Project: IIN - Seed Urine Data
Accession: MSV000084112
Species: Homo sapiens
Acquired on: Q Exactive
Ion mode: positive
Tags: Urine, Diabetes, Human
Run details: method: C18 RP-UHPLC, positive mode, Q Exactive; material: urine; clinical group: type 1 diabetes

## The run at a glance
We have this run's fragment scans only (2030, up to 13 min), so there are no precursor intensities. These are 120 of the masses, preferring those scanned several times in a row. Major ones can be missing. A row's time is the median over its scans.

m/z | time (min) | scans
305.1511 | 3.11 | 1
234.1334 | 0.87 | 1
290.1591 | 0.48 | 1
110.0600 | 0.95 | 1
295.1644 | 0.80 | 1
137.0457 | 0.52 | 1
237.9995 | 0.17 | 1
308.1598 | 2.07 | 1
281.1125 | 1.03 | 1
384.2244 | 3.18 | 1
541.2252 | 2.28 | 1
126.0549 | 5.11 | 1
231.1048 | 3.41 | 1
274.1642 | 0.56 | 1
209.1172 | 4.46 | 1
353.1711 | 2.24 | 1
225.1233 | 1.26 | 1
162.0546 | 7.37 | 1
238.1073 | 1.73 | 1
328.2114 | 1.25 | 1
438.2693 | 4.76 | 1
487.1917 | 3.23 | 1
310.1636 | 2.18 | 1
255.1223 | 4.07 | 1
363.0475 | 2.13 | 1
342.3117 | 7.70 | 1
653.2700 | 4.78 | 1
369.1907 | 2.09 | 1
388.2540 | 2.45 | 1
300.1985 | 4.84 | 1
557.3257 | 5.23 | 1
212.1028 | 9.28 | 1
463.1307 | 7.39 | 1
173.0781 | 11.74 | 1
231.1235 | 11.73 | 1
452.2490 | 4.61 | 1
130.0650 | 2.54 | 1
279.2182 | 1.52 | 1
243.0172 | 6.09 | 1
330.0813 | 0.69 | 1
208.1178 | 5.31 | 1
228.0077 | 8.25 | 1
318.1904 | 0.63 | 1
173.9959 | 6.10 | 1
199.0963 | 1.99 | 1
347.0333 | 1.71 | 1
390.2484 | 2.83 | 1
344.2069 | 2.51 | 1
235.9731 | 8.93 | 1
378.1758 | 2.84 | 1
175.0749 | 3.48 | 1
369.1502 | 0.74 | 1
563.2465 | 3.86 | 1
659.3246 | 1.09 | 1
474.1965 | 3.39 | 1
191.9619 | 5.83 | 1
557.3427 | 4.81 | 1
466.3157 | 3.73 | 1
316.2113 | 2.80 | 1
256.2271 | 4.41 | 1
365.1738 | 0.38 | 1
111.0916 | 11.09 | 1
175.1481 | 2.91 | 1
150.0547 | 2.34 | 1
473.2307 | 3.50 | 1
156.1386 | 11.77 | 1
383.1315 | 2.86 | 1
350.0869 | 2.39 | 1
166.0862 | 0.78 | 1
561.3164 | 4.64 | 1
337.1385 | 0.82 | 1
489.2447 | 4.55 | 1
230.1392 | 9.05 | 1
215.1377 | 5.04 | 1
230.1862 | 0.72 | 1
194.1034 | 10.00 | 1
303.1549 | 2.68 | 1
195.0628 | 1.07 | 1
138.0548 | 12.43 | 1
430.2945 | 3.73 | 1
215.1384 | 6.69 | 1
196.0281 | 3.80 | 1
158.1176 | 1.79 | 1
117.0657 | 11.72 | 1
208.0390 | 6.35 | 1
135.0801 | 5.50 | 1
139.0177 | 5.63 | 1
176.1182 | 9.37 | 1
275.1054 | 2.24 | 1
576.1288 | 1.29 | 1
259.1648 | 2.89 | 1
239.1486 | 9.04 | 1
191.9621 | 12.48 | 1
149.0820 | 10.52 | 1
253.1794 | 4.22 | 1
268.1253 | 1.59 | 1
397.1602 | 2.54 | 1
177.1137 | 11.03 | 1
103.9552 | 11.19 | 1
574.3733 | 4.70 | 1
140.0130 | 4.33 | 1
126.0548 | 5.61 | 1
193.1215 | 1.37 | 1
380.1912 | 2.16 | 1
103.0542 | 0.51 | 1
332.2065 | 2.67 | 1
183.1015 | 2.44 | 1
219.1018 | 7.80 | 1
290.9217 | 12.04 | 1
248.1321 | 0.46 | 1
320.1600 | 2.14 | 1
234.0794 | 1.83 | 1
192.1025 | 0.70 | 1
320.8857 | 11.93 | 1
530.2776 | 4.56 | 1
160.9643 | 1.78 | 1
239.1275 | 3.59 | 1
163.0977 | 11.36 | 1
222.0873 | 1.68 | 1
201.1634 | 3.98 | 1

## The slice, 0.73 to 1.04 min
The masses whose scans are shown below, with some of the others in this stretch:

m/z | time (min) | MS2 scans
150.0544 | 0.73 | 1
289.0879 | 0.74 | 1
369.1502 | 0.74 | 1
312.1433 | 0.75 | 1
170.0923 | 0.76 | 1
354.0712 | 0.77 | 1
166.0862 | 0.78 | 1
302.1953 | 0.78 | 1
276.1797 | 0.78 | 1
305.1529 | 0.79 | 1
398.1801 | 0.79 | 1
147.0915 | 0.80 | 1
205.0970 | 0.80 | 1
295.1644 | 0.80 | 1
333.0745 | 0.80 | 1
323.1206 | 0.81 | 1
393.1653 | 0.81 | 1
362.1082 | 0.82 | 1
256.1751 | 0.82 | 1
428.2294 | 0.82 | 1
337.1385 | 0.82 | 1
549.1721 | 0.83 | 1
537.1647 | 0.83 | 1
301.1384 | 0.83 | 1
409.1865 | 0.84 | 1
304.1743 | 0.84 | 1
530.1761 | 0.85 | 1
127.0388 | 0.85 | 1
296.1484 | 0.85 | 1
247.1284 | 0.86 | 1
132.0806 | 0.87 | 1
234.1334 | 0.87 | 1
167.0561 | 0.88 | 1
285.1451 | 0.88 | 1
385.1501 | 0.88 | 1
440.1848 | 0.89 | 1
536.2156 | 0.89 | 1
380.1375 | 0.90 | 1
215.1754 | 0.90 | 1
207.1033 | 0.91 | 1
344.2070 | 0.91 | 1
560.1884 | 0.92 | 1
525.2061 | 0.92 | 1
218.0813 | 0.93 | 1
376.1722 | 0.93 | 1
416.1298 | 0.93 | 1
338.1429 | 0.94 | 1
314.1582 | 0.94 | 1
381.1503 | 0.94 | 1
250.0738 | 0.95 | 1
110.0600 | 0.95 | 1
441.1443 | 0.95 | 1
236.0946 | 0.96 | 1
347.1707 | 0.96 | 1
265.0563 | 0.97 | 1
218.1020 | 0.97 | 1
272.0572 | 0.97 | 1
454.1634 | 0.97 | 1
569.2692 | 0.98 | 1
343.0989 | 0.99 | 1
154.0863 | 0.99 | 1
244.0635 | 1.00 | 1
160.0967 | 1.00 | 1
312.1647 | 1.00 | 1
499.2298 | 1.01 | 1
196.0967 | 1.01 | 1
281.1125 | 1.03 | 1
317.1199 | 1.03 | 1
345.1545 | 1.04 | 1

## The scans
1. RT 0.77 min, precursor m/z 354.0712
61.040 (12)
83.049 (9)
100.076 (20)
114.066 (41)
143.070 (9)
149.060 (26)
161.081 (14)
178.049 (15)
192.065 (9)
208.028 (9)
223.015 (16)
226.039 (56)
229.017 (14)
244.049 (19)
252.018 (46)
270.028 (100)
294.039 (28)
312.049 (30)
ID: Reads as metal adduct ion. Estimated probability 0.52.

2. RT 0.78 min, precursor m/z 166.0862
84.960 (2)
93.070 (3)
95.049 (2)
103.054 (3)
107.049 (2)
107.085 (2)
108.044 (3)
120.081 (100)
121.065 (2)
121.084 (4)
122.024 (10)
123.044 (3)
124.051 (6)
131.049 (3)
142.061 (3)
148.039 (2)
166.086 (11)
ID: Formula C9H11NO2, ion [M+H]+. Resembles Phenylalanine (NC(Cc1ccccc1)C(=O)O) but not peak for peak; possibly an isomer.
Fragment ions:
- 93.070: C7H9+ (C2H3NO2 lost)
- 95.049: C6H7O+ (C3H5NO lost)
- 103.054: C8H7+ (CH5NO2 lost)
- 107.049: C7H7O+ (C2H5NO lost)
- 120.081: C8H10N+ (CH2O2 lost)
- 131.049: C9H7O+ (H2O + NH3 lost)
- 166.086: C9H12NO2+ (precursor)

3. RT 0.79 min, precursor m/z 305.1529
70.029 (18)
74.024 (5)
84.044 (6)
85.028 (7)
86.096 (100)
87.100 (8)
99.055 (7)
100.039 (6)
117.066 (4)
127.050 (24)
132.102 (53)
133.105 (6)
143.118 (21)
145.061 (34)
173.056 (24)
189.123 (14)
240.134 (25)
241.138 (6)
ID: Low-mass fragments fit 173.056 C6H9N2O4+, 145.061 C5H9N2O3+, 143.118 C7H15N2O+, 132.102 C6H14NO2+, 127.050 C5H7N2O2+, 100.039 C4H6NO2+, 99.055 C4H7N2O+, 86.096 C5H12N+, 85.028 C4H5O2+, 84.044 C4H6NO+, 74.024 C2H4NO2+, 70.029 C3H4NO+. Often a marker: 86.096 (leucine or isoleucine immonium); isomers are possible. Formula candidates: C13H25N2O4S+ 0.33. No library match.

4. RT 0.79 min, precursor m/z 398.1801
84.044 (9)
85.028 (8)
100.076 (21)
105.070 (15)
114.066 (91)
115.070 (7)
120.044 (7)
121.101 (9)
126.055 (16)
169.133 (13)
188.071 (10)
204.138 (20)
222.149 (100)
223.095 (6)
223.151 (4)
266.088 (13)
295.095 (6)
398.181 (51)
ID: Tentative composition C19H28NO8+. Estimated probability 0.59.
Fragment ions:
- 84.044: C4H6NO+
- 85.028: C4H5O2+
- 100.076: C5H10NO+
- 105.070: C8H9+
- 120.044: C7H6NO+
- 121.101: C9H13+
- 126.055: C6H8NO2+
- 188.071: C11H10NO2+
- 204.138: C13H18NO+
- 222.149: C13H20NO2+
- 266.088: C9H16NO8+
- 295.095: C18H15O4+
- 398.181: C19H28NO8+ (precursor)

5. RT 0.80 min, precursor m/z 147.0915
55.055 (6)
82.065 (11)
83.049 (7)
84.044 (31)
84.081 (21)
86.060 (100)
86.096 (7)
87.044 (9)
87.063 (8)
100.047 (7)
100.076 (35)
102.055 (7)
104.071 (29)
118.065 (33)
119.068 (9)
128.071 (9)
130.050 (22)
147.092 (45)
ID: Tentative composition C9H11N2+. A better scan would help confirm this. Some main peaks are unassigned, so the spectrum may be mixed.

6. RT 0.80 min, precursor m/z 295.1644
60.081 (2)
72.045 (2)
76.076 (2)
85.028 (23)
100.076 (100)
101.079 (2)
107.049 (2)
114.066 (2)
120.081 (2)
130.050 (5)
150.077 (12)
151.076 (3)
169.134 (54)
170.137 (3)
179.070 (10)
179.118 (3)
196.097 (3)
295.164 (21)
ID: Formula candidates: C15H23N2O4+ 0.86. Top candidate: [M+H]+ of C15H22N2O4. Under C15H23N2O4+: assigned ions: 179.070 C10H11O3+, 169.134 C9H17N2O+, 130.050 C5H8NO3+, 100.076 C5H10NO+, 85.028 C4H5O2+. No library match.

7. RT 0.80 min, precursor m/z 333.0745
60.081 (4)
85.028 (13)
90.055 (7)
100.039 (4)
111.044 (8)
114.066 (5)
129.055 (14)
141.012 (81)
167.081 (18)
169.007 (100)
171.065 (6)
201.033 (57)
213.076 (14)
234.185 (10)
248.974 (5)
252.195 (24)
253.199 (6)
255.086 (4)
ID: Likely COC(=O)Cc1cn(C2OC(CO)C(O)C2O)c(=S)[nH]c1=O (C12H16N2O7S, [M+H]+). Estimated probability 0.71. Likely class: Pyrimidine nucleosides.
Candidates, with the chance of each:
- COC(=O)Cc1cn(C2OC(CO)C(O)C2O)c(=S)[nH]c1=O as [M+H]+ 0.71
- COC(=O)CSc1[nH]c(=O)cc[n+]1C1OC(CO)C(O)C1O as [M+H]+ 0.04
- not listed 0.25
Fragment ions:
- 85.028: C4H5O2+
- 90.055: C3H8NO2+
- 111.044: C6H7O2+
- 129.055: C6H9O3+
- 141.012: C5H5N2OS+
- 167.081: C8H11N2O2+
- 169.007: C6H5N2O2S+
- 171.065: C8H11O4+
- 201.033: C7H9N2O3S+ (piece *n1cc(CC(=O)OC)c(=O)[nH]c1=S)
- 213.076: C10H13O5+
- 255.086: C12H15O6+ (H2N2OS lost)

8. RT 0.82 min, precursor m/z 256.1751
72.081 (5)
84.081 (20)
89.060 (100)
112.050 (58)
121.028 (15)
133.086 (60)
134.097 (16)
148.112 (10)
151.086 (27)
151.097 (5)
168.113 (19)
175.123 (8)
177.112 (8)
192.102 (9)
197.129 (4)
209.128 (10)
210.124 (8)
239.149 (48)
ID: Tentative composition C10H26NO6+. Estimated probability 0.86.
Fragment ions:
- 72.081: C4H10N+
- 84.081: C5H10N+
- 89.060: C4H9O2+
- 133.086: C6H13O3+
- 134.097: C9H12N+
- 151.097: C6H15O4+
- 177.112: C8H17O4+
- 239.149: C10H23O6+ (NH3 lost)

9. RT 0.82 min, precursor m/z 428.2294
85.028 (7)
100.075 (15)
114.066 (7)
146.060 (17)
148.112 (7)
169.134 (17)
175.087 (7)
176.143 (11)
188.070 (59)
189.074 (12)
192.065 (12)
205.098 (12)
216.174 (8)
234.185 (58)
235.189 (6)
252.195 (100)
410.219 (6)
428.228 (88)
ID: Tentative composition C22H30N5O4+. Estimated probability 0.69.
Fragment ions:
- 85.028: C4H5O2+
- 100.075: C5H10NO+
- 114.066: C4H8N3O+
- 146.060: C9H8NO+
- 148.112: C10H14N+
- 169.134: C9H17N2O+
- 175.087: C10H11N2O+
- 176.143: C12H18N+
- 188.070: C11H10NO2+
- 192.065: C10H10NO3+
- 205.098: C11H13N2O2+
- 216.174: C15H22N+
- 234.185: C15H24NO+
- 252.195: C15H26NO2+
- 410.219: C22H28N5O3+ (H2O lost)
- 428.228: C22H30N5O4+ (precursor)

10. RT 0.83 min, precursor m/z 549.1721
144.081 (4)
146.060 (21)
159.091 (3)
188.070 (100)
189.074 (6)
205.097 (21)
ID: Formula candidates: C26H33N2O7S2+ 0.09. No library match.

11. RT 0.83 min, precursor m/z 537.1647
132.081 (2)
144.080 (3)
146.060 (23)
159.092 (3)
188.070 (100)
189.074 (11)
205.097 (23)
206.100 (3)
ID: Formula candidates: C23H29N4O9S+ 0.12. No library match.

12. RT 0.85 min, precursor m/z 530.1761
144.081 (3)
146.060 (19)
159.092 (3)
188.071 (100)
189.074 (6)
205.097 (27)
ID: Formula candidates: C25H28N3O10+ 0.26. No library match.

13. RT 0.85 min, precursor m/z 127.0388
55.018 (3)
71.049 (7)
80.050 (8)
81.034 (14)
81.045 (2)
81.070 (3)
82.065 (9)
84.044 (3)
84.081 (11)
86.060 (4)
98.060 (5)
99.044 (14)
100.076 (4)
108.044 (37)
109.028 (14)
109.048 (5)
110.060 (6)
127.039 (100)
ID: Precursor loses H2O to 109.028, CO to 99.044, CH2O2 to 81.034. Low-mass fragments fit 109.028 C6H5O2+, 99.044 C5H7O2+, 81.045 C4H5N2+, 81.034 C5H5O+, 71.049 C4H7O+, 55.018 C3H3O+. No formula scored well. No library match.

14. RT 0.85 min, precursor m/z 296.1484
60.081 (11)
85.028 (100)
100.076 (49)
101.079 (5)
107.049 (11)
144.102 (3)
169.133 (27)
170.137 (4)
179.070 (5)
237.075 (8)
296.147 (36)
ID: C15H22NO5+; most likely C15H21NO5 as [M+H]+. No structure assigned. Estimated probability 0.86.
Candidates for C15H21NO5 [M+H]+, with the chance of each:
- 4-hydroxyphenylacetoylcarnitine, C[N+](C)(C)CC(CC(=O)[O-])OC(=O)Cc1ccc(O)cc1 0.26
- not listed 0.74
Fragment ions:
- 60.081: C3H10N+
- 85.028: C4H5O2+
- 100.076: C5H10NO+
- 107.049: C7H7O+
- 179.070: C10H11O3+
- 237.075: C12H13O5+ (C3H9N lost)
- 296.147: C15H22NO5+ (precursor)

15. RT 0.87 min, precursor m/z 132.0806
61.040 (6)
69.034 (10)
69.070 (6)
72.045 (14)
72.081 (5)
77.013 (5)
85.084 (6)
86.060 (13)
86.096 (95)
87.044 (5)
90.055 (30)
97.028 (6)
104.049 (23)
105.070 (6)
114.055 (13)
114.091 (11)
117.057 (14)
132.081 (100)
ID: Tentative composition C9H10N+.

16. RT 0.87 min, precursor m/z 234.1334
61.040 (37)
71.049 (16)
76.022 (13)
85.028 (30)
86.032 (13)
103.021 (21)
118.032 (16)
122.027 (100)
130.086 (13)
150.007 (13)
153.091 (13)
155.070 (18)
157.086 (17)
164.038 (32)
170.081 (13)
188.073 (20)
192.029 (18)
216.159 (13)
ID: Ion formula C10H20NO5+; adduct and structure open. A better scan would help confirm this. Some main peaks are unassigned, so the spectrum may be mixed.

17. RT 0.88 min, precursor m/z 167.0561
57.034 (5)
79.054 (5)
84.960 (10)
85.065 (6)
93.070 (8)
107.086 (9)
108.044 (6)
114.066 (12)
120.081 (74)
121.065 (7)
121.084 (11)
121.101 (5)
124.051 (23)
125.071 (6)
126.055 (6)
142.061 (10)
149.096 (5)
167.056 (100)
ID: C6H7N4O2+; most likely C6H6N4O2 as [M+H]+. No structure assigned.

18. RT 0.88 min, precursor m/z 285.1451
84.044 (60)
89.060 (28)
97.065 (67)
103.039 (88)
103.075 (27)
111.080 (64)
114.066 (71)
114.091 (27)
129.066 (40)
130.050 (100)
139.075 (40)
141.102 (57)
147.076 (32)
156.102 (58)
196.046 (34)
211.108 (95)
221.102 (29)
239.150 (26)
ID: Tentative composition C13H21N2O5+. Estimated probability 0.56.
Fragment ions:
- 84.044: C4H6NO+
- 89.060: C4H9O2+
- 97.065: C6H9O+
- 103.039: C4H7O3+
- 103.075: C5H11O2+
- 111.080: C7H11O+
- 114.091: C6H12NO+
- 129.066: C5H9N2O2+
- 130.050: C5H8NO3+
- 139.075: C8H11O2+
- 141.102: C7H13N2O+
- 147.076: C5H11N2O3+
- 156.102: C8H14NO2+
- 211.108: C10H15N2O3+ (C3H6O2 lost)

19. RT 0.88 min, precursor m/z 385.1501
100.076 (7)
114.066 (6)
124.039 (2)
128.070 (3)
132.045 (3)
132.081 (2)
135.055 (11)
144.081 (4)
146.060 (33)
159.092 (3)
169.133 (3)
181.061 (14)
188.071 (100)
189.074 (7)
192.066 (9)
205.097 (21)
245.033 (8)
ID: Low-mass fragments fit 114.066 C4H8N3O+, 100.076 C5H10NO+. Formula candidates: C19H21N4O5+ 0.42. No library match.

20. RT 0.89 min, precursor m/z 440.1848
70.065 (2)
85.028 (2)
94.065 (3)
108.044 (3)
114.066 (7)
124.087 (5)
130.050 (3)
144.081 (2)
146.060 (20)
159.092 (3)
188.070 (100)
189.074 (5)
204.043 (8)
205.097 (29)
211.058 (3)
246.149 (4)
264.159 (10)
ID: Formula candidates: C20H30N3O6S+ 0.59. Top candidate: [M+H]+ of C20H29N3O6S. Under C20H30N3O6S+: fragments: 264.159 C15H22NO3+, 205.097 C11H13N2O2+, 204.043 C6H10N3O3S+, 188.070 C11H10NO2+, 146.060 C9H8NO+, 124.087 C6H10N3+, 114.066 C4H8N3O+. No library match.

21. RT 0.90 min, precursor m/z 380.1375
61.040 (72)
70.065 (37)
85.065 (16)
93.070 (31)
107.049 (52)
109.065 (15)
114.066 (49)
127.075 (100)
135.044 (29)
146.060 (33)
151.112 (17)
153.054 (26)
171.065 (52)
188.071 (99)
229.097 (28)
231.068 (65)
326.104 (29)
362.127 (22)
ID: Precursor loses H2O to 362.127. Low-mass fragments fit 153.054 C8H9O3+, 151.112 C10H15O+, 127.075 C7H11O2+, 114.066 C4H8N3O+, 109.065 C7H9O+, 107.049 C7H7O+, 93.070 C7H9+, 85.065 C5H9O+, 70.065 C4H8N+. Often a marker: 70.065 (proline immonium); isomers are possible. Formula candidates: C18H23ClN3O4+ 0.08. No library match.

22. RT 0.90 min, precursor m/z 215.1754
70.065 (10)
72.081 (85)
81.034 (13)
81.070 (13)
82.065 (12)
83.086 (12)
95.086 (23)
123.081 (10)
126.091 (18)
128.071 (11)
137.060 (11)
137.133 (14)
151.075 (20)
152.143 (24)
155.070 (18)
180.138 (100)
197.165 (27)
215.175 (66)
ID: Ion formula C11H23N2O2+; adduct and structure open. Estimated probability 0.92.
Fragment ions:
- 70.065: C4H8N+
- 72.081: C4H10N+
- 81.034: C5H5O+
- 81.070: C6H9+
- 82.065: C5H8N+
- 83.086: C6H11+
- 95.086: C7H11+
- 123.081: C8H11O+
- 126.091: C7H12NO+ (C4H11NO lost)
- 128.071: C6H10NO2+ (C5H13N lost)
- 137.133: C10H17+ (CH6N2O2 lost)
- 152.143: C10H18N+ (CH5NO2 lost)
- 180.138: C11H18NO+ (H2O + NH3 lost)
- 197.165: C11H21N2O+ (H2O lost)
- 215.175: C11H23N2O2+ (precursor)

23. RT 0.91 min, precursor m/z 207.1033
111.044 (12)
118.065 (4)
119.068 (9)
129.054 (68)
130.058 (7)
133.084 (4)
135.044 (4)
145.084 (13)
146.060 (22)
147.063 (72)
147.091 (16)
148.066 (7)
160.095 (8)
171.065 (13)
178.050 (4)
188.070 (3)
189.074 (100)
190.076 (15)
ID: Low-mass fragments fit 129.054 C6H9O3+, 111.044 C6H7O2+. No formula scored well. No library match.

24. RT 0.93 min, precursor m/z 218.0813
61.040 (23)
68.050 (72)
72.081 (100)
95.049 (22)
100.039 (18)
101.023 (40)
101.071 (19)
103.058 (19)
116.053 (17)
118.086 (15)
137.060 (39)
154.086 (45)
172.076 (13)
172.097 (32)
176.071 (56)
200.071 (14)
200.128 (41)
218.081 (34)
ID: Tentative composition C12H12NO3+. A better scan would help confirm this.

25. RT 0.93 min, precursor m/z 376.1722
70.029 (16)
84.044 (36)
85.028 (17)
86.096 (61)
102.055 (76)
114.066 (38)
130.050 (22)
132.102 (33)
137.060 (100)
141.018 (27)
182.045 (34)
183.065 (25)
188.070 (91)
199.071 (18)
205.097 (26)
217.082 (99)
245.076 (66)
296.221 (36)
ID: Tentatively Leu-Asp-Glu, CC(C)CC(N)C(=O)NC(CC(=O)O)C(=O)NC(CCC(=O)O)C(=O)O or a related isomer (C15H25N3O8, [M+H]+). Estimated probability 0.51. Likely class: Polypeptides.
Fragment ions:
- 70.029: C3H4NO+
- 84.044: C4H6NO+
- 85.028: C4H5O2+
- 86.096: C5H12N+
- 102.055: C4H8NO2+
- 114.066: C4H8N3O+
- 130.050: C5H8NO3+
- 132.102: C6H14NO2+
- 137.060: C8H9O2+
- 141.018: C6H5O4+
- 182.045: C8H8NO4+
- 183.065: C9H11O4+
- 188.070: C11H10NO2+
- 199.071: C8H11N2O4+
- 205.097: C11H13N2O2+
- 217.082: C8H13N2O5+
- 245.076: C9H13N2O6+

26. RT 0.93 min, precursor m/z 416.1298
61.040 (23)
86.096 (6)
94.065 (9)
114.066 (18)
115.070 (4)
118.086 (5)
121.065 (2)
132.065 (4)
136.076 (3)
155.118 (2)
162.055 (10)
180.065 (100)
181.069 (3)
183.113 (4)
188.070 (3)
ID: Formula candidates: C16H22N3O10+ 0.86. Top candidate: [M+H]+ of C16H21N3O10. Under C16H22N3O10+: assigned product ions: 183.113 C9H15N2O2+, 180.065 C9H10NO3+, 162.055 C9H8NO2+, 118.086 C5H12NO2+, 114.066 C4H8N3O+, 94.065 C6H8N+, 86.096 C5H12N+. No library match.

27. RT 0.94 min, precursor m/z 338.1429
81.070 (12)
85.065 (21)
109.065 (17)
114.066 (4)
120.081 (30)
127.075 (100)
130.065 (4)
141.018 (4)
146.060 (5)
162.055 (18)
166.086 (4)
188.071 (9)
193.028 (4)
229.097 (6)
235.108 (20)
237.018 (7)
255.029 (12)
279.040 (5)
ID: Tentative composition C13H24NO9+. Estimated probability 0.81.
Fragment ions:
- 81.070: C6H9+
- 85.065: C5H9O+
- 109.065: C7H9O+
- 127.075: C7H11O2+
- 141.018: C6H5O4+
- 162.055: C9H8NO2+
- 188.071: C11H10NO2+

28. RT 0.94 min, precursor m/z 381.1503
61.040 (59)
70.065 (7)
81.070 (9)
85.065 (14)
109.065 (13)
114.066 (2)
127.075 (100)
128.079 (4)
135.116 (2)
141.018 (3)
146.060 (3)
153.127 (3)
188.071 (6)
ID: Formula candidates: C14H25N2O10+ 0.68. Top candidate: [M+H]+ of C14H24N2O10. Under C14H25N2O10+: assigned ions: 188.071 C11H10NO2+, 127.075 C7H11O2+, 109.065 C7H9O+, 85.065 C5H9O+, 81.070 C6H9+, 70.065 C4H8N+. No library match.

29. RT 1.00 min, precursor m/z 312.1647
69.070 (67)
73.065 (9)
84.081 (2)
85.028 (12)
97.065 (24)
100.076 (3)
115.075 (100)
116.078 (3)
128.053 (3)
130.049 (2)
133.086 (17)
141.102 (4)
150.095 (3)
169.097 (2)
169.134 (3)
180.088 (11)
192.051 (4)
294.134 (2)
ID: C12H26NO8+; most likely C12H22O8 as [M+NH4]+. No structure assigned. Estimated probability 0.96.
Fragment ions:
- 69.070: C5H9+
- 73.065: C4H9O+
- 85.028: C4H5O2+
- 97.065: C6H9O+
- 115.075: C6H11O2+
- 133.086: C6H13O3+

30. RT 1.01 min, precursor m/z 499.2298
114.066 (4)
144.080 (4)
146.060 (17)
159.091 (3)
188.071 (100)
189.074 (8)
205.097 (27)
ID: No formula scored well. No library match.

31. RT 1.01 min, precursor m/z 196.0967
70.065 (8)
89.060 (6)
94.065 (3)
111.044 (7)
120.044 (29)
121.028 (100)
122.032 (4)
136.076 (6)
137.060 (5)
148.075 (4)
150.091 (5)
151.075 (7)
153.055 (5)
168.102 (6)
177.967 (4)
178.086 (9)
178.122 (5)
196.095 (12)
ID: C10H14NO3+; most likely C10H13NO3 as [M+H]+. No structure assigned. Estimated probability 0.75.
Candidates for C10H13NO3 [M+H]+, with the chance of each:
- Metyrosine, CC(N)(Cc1ccc(O)cc1)C(=O)O 0.06
- CC12C(=O)NC(=O)C1(C)C1CCC2O1 0.04
- not listed 0.90
Fragment ions:
- 70.065: C4H8N+
- 89.060: C4H9O2+
- 111.044: C6H7O2+ (C4H7NO lost)
- 120.044: C7H6NO+ (C3H8O2 lost)
- 121.028: C7H5O2+ (C3H9NO lost)
- 136.076: C8H10NO+ (C2H4O2 lost)
- 137.060: C8H9O2+ (C2H5NO lost)
- 150.091: C9H12NO+ (CH2O2 lost)
- 151.075: C9H11O2+ (CH3NO lost)
- 153.055: C8H9O3+ (C2H5N lost)
- 168.102: C9H14NO2+ (CO lost)
- 178.086: C10H12NO2+ (H2O lost)
- 196.095: C10H14NO3+ (precursor)

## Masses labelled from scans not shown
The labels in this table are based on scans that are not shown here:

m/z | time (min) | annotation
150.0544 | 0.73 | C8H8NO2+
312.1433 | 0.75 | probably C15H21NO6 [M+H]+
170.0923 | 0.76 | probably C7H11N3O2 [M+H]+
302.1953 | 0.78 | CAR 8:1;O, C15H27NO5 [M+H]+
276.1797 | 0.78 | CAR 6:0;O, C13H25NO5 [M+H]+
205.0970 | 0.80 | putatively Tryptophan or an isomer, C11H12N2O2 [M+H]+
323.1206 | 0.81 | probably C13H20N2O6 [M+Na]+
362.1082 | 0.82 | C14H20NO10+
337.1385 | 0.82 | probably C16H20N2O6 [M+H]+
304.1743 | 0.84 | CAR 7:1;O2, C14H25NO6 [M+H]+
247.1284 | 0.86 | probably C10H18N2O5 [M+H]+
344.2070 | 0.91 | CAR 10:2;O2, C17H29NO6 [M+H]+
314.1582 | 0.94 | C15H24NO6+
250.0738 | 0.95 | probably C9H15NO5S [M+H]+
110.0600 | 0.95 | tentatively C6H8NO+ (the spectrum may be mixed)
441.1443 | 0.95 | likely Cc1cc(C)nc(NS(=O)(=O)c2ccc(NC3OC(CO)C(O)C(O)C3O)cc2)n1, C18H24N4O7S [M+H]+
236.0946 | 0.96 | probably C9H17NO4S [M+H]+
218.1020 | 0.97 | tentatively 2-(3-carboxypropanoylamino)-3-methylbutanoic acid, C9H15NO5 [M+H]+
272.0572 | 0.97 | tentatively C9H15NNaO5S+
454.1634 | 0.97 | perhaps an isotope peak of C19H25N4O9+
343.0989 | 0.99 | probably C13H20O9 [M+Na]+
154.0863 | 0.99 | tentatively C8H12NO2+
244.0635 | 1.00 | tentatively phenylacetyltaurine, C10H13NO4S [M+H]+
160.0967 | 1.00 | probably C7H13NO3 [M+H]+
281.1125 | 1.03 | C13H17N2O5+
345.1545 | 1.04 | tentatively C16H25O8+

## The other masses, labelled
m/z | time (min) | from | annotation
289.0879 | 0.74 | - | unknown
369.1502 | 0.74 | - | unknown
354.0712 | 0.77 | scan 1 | probably a metal adduct ion
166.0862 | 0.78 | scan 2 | tentatively Phenylalanine or an isomer, C9H11NO2 [M+H]+
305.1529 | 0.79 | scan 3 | unknown
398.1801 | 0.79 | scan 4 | tentatively C19H28NO8+
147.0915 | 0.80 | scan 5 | tentatively C9H11N2+ (the spectrum may be mixed)
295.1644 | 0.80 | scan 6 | unknown
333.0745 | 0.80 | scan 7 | likely COC(=O)Cc1cn(C2OC(CO)C(O)C2O)c(=S)[nH]c1=O, C12H16N2O7S [M+H]+
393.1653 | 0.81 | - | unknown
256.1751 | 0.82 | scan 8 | tentatively C10H26NO6+
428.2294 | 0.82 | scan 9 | tentatively C22H30N5O4+
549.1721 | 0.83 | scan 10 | unknown
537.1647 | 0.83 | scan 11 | unknown
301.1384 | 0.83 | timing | probably [M+H]+ of the molecule that gives 323.1206 (C13H20N2O6)
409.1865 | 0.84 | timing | probably [2M+H]+ of the molecule that gives 205.0970 (putatively Tryptophan or an isomer)
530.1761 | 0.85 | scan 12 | unknown
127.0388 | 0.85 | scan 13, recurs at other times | unknown (perhaps background, or a peak's tail)
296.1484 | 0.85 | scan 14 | probably C15H21NO5 [M+H]+
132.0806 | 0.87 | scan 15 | tentatively C9H10N+
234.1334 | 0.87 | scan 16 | probably C10H20NO5+ (the spectrum may be mixed)
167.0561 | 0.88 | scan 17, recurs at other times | probably C6H6N4O2 [M+H]+ (perhaps background, or a peak's tail)
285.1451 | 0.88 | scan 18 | tentatively C13H21N2O5+
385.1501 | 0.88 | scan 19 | unknown
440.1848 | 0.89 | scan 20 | unknown
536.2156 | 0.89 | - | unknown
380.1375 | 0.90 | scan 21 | unknown
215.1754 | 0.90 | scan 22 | C11H23N2O2+
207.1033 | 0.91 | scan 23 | unknown
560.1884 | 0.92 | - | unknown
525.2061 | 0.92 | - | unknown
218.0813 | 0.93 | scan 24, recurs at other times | tentatively C12H12NO3+ (perhaps background, or a peak's tail)
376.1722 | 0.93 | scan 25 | tentatively Leu-Asp-Glu or an isomer, C15H25N3O8 [M+H]+
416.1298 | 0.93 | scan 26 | unknown
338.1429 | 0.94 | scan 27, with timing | probably [M+NH4]+ of the molecule that gives 343.0989 (C13H20O9)
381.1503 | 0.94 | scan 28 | unknown
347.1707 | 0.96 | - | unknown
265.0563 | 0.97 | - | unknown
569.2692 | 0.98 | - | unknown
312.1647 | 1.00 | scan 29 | probably C12H22O8 [M+NH4]+
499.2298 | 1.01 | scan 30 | unknown
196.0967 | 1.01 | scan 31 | probably C10H13NO3 [M+H]+
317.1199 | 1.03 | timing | probably [M+Na]+ of the molecule that gives 312.1647 (C12H22O8)

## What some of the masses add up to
- At 0.80 min, 2 masses probably come from one molecule, putatively Tryptophan or an isomer (C11H12N2O2): 205.0970 [M+H]+ and 409.1865 [2M+H]+.
- At 0.81 min, 2 masses probably come from one molecule, C13H20N2O6: 323.1206 [M+Na]+ and 301.1384 [M+H]+.
- At 0.99 min, 2 masses probably come from one molecule, C13H20O9: 343.0989 [M+Na]+ and 338.1429 [M+NH4]+.
- At 1.00 min, 2 masses probably come from one molecule, C12H22O8: 312.1647 [M+NH4]+ and 317.1199 [M+Na]+.